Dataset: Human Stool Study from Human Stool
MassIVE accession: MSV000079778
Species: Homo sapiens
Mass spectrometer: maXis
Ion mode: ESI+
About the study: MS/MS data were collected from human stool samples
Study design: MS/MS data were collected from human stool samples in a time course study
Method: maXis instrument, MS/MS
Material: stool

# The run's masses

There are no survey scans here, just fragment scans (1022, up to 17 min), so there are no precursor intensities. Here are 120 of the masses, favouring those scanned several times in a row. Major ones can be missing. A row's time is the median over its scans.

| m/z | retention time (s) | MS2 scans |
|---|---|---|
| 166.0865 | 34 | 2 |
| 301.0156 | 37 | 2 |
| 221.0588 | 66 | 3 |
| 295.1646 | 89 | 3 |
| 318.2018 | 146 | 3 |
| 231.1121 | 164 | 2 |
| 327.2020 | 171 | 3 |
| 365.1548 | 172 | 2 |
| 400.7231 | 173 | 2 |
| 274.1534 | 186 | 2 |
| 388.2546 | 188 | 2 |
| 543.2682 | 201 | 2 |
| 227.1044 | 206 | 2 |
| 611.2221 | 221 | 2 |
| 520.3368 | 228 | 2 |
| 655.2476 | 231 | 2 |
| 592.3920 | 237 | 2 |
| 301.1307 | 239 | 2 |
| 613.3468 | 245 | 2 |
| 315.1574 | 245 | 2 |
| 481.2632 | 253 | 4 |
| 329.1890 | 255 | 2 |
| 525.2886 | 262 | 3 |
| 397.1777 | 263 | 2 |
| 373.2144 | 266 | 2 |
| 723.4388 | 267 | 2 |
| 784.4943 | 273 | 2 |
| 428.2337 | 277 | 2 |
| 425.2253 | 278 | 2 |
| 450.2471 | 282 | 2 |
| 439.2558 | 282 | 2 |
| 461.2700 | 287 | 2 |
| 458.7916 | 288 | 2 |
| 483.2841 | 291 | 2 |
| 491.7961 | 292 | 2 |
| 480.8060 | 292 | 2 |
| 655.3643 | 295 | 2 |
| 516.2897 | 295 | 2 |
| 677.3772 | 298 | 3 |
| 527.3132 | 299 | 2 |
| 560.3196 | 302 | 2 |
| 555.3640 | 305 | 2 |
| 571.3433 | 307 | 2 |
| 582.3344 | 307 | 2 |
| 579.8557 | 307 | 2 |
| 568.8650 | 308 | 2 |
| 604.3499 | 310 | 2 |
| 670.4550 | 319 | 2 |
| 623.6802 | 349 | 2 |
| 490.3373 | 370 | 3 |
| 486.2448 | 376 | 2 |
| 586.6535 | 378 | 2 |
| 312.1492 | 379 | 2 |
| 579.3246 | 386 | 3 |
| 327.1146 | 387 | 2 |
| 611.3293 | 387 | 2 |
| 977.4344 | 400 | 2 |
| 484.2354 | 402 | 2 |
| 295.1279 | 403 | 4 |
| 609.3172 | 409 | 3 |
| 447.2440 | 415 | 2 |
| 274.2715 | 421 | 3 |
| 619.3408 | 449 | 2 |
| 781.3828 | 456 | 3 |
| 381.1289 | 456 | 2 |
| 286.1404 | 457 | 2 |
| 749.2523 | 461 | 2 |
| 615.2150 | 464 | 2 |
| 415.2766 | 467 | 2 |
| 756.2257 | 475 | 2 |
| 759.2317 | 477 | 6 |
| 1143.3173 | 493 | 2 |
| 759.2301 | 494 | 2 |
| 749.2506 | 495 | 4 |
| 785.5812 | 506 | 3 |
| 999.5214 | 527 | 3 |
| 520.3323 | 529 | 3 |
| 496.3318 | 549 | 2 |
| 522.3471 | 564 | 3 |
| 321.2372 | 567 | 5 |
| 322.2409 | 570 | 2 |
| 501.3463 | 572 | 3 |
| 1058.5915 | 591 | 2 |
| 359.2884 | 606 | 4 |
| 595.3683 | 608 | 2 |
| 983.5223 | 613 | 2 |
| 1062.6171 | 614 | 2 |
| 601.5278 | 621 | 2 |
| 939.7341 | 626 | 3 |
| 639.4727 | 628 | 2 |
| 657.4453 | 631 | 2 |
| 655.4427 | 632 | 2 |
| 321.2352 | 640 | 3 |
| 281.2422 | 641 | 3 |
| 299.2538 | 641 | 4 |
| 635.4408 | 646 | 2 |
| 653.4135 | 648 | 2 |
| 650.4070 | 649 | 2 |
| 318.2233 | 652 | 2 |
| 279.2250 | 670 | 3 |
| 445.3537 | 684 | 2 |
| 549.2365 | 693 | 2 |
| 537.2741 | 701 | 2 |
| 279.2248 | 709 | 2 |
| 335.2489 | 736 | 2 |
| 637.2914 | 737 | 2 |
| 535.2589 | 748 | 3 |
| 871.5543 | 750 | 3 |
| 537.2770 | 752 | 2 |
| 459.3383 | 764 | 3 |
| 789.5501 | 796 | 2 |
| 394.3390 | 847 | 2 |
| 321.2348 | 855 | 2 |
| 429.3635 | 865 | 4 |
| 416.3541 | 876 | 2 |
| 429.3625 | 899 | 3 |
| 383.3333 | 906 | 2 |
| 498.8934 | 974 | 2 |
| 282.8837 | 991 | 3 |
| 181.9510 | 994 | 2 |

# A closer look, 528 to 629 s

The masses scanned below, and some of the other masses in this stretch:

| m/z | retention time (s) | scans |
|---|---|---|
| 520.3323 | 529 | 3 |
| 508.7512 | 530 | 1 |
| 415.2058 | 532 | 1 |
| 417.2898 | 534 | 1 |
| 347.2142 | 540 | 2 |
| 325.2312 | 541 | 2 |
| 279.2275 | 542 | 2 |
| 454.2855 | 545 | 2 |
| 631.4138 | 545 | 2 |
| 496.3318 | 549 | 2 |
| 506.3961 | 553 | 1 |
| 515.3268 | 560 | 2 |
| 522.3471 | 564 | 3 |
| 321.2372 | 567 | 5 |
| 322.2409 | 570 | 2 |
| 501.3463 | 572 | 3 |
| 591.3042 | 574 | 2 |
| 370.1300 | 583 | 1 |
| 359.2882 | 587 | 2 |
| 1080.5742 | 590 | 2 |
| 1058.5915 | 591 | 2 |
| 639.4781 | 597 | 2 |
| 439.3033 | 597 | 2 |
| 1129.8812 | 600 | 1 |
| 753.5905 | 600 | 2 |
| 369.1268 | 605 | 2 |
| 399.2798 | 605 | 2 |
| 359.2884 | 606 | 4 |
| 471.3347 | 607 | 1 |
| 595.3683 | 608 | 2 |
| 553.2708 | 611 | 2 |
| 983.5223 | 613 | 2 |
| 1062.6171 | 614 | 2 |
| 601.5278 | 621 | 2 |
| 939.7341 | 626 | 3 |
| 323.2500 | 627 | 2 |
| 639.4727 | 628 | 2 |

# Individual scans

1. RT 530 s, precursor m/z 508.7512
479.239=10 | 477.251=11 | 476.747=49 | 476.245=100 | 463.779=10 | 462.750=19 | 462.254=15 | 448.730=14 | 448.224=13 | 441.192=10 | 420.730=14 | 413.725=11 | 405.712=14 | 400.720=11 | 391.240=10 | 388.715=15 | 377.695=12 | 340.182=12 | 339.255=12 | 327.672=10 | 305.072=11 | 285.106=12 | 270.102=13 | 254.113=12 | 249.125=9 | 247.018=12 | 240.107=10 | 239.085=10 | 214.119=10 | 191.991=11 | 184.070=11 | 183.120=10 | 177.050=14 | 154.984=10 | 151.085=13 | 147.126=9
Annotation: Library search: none. Formula: undetermined. Losses from the precursor: CH2O2 to 462.750, C2H4O2 to 448.730. Fragments with one fitting formula: 147.126 C5H15N4O+.

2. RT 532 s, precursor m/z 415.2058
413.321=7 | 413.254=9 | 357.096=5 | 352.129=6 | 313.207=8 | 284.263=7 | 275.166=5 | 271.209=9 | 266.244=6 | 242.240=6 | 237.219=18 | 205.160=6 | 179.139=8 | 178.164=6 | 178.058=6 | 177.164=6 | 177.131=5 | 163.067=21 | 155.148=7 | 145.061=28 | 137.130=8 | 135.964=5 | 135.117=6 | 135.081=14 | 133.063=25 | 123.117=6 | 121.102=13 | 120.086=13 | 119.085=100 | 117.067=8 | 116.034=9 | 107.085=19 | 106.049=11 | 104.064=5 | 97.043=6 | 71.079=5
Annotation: Best ion formula, uncertain: C22H32NaO6+.
Peak assignments:
- 275.166: C17H23O3+ loss of C5H9NaO3
- 205.160: C14H21O+
- 179.139: C10H20NaO+
- 177.164: C13H21+
- 145.061: C8H10NaO+
- 135.117: C10H15+
- 135.081: C9H11O+
- 133.063: C7H10NaO+
- 123.117: C9H15+
- 121.102: C9H13+

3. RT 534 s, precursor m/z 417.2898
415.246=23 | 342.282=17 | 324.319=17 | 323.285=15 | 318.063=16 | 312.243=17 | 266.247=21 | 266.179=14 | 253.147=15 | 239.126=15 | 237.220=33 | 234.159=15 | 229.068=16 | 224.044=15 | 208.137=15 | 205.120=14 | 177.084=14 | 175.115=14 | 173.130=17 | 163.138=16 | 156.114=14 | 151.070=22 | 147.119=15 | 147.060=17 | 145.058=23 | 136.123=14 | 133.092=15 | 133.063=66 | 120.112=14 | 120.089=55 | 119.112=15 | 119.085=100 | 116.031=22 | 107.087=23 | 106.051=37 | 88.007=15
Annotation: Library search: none. Formula: undetermined. Fragments with one fitting formula: 120.112 C4H14N3O+, 107.087 C8H11+.

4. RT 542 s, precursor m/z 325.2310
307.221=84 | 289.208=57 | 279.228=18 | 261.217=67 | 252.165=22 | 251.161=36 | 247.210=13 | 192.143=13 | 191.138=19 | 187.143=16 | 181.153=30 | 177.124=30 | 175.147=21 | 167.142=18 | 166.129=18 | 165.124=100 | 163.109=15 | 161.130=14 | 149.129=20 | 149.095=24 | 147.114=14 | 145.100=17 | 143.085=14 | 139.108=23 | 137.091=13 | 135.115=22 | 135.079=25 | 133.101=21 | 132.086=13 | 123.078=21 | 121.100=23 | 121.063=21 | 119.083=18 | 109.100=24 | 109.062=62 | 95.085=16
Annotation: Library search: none. Ranked ion formulas (unconfirmed): C14H33N2O6+ 0.09. Losses from the precursor: H2O to 307.221, 2 H2O to 289.208, CH2O2 to 279.228, CH2O2 + H2O to 261.217.

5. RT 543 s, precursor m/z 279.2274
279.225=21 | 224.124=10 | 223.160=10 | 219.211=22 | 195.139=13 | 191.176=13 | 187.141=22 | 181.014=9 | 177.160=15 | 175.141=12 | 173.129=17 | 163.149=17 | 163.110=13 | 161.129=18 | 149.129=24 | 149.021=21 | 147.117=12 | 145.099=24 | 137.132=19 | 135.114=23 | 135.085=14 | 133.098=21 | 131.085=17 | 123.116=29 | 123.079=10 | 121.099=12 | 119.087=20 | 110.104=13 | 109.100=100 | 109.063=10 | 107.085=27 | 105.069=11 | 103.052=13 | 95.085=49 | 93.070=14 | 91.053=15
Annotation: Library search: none. Ranked ion formulas (unconfirmed): C13H31N2O4+ 0.15.

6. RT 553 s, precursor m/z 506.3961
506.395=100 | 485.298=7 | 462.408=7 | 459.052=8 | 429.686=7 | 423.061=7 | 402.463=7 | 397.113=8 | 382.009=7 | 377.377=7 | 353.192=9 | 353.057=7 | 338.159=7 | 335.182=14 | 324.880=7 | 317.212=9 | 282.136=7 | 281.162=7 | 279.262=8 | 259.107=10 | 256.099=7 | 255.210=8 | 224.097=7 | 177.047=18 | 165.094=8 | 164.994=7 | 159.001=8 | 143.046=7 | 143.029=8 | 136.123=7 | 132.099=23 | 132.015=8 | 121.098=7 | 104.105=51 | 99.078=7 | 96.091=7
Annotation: Best ion formula, uncertain: C27H57NO5P+.

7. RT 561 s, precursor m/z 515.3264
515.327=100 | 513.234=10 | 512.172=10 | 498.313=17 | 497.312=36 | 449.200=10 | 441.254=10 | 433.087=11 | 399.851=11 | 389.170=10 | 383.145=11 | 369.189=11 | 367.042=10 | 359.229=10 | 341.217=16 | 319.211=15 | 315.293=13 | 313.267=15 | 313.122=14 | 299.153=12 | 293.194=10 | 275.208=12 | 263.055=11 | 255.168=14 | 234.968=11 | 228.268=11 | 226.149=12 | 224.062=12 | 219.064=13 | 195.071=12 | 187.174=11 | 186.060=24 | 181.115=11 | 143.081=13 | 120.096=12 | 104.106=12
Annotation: Best ion formula, uncertain: C26H47N2O8+. A better scan would help confirm this.

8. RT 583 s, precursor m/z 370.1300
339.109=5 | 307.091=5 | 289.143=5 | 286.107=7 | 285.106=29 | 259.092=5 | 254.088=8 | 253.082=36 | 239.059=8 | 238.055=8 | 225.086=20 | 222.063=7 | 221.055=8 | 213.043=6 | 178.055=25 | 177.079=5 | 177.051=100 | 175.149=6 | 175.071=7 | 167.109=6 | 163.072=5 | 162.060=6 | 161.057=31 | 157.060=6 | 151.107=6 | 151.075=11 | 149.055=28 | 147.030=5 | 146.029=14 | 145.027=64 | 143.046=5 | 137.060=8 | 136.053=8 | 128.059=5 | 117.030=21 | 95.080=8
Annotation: Composition C20H20NO6+; not identified further. Some main peaks are unassigned, so the spectrum may be mixed.

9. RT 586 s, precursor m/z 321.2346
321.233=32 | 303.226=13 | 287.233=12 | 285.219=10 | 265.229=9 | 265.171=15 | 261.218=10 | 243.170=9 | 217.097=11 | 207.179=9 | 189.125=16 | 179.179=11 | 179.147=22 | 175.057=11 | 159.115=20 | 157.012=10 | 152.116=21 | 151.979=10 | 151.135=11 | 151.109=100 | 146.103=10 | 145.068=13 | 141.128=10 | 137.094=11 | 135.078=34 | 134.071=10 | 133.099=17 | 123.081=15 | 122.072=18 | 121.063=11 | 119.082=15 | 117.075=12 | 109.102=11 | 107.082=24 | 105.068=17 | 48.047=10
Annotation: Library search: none. Formula: undetermined. Losses from the precursor: H2O to 303.226, C4H8 to 265.171. Fragments with one fitting formula: 109.102 C8H13+.

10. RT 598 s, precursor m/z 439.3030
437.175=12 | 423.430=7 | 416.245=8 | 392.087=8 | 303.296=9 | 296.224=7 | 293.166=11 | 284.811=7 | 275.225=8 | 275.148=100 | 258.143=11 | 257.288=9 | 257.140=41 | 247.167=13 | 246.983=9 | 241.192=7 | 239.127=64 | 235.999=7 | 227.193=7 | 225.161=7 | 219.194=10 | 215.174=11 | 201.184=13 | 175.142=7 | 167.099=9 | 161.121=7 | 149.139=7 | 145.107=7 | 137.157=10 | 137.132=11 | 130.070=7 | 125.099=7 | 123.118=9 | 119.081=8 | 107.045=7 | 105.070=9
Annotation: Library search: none. Formula: undetermined. Fragments with one fitting formula: 149.139 C5H17N4O+, 123.118 C9H15+.

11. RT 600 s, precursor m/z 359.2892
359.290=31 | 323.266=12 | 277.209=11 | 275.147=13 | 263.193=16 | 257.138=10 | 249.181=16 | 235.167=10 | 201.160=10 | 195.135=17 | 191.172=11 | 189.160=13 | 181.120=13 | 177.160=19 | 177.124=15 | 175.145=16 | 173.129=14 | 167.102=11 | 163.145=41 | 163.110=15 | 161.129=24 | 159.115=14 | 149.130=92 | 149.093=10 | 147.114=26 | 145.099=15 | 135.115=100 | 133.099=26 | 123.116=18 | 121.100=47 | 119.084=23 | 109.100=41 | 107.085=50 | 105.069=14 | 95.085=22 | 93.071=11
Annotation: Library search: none. Ranked ion formulas (unconfirmed): C19H39N2O4+ 0.43. Losses from the precursor: 2 H2O to 323.266. Fragments with one fitting formula: 93.071 C7H9+.

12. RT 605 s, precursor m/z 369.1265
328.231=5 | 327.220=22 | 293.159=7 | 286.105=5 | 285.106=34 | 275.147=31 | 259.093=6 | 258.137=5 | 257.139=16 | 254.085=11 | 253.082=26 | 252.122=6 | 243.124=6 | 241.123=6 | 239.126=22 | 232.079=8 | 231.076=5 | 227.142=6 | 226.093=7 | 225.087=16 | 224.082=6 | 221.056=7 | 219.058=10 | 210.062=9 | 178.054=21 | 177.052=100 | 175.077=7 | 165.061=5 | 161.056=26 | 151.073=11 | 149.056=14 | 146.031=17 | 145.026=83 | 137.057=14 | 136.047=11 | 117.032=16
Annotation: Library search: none. Ranked ion formulas (unconfirmed): C14H22N2NaO8+ 0.08.

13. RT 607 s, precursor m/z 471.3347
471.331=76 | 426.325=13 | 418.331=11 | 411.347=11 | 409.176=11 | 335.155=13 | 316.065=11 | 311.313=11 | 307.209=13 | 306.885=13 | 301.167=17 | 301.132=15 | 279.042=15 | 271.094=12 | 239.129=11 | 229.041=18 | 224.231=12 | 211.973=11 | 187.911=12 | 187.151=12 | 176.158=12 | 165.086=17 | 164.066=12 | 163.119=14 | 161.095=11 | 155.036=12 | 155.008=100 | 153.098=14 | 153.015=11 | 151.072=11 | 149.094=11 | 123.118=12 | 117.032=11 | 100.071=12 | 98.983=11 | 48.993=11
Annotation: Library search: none. Formula: undetermined. Fragments with one fitting formula: 123.118 C9H15+.

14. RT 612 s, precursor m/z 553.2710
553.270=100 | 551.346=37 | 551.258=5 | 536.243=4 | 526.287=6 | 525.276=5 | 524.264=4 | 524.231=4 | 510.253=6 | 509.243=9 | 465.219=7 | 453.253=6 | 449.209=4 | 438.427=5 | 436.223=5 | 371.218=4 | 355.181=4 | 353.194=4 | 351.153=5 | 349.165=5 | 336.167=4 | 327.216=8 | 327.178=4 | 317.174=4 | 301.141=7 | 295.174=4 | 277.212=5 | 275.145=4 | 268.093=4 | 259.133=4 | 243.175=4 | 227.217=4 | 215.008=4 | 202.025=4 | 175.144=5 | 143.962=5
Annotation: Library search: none. Formula: undetermined. Losses from the precursor: NH3 to 536.243, CO to 525.276.

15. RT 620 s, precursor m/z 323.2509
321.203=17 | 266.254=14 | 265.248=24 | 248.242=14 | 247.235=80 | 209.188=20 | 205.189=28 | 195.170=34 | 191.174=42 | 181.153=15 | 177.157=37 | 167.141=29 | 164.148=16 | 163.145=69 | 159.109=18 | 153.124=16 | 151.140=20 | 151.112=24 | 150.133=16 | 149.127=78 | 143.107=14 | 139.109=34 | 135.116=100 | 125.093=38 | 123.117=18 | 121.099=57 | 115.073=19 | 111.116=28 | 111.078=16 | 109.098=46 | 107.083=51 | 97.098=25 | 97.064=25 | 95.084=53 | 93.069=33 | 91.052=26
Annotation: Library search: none. Formula: undetermined. Fragments with one fitting formula: 149.127 C6H17N2O2+, 111.116 C8H15+.

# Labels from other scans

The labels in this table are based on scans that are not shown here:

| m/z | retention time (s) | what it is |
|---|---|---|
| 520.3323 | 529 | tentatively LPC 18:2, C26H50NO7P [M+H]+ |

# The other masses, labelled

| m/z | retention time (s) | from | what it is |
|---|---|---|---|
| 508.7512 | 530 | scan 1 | not assigned |
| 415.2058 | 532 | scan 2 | tentatively C22H32NaO6+ |
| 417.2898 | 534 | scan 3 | not assigned |
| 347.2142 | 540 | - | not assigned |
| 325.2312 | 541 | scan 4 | not assigned |
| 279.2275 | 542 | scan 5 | not assigned |
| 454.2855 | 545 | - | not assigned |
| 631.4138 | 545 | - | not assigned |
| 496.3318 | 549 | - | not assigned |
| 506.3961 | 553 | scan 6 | tentatively C27H57NO5P+ |
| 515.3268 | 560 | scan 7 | tentatively C26H47N2O8+ |
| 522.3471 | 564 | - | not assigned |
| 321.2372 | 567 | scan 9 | not assigned |
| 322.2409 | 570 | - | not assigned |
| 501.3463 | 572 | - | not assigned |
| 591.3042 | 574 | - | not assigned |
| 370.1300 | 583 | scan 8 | probably C20H20NO6+ (the spectrum may be mixed) |
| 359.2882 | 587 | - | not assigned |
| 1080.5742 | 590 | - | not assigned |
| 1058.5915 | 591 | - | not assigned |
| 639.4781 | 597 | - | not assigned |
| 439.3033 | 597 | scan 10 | not assigned |
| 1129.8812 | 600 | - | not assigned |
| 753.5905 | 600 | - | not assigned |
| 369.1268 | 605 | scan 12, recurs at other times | not assigned (perhaps background, or a peak's tail) |
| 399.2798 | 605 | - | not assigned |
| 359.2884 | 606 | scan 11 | not assigned |
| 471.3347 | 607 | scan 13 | not assigned |
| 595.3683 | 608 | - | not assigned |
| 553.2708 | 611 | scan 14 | not assigned |
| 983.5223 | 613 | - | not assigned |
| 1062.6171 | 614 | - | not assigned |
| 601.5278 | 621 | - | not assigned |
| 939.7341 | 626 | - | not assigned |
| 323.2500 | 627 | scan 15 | not assigned |
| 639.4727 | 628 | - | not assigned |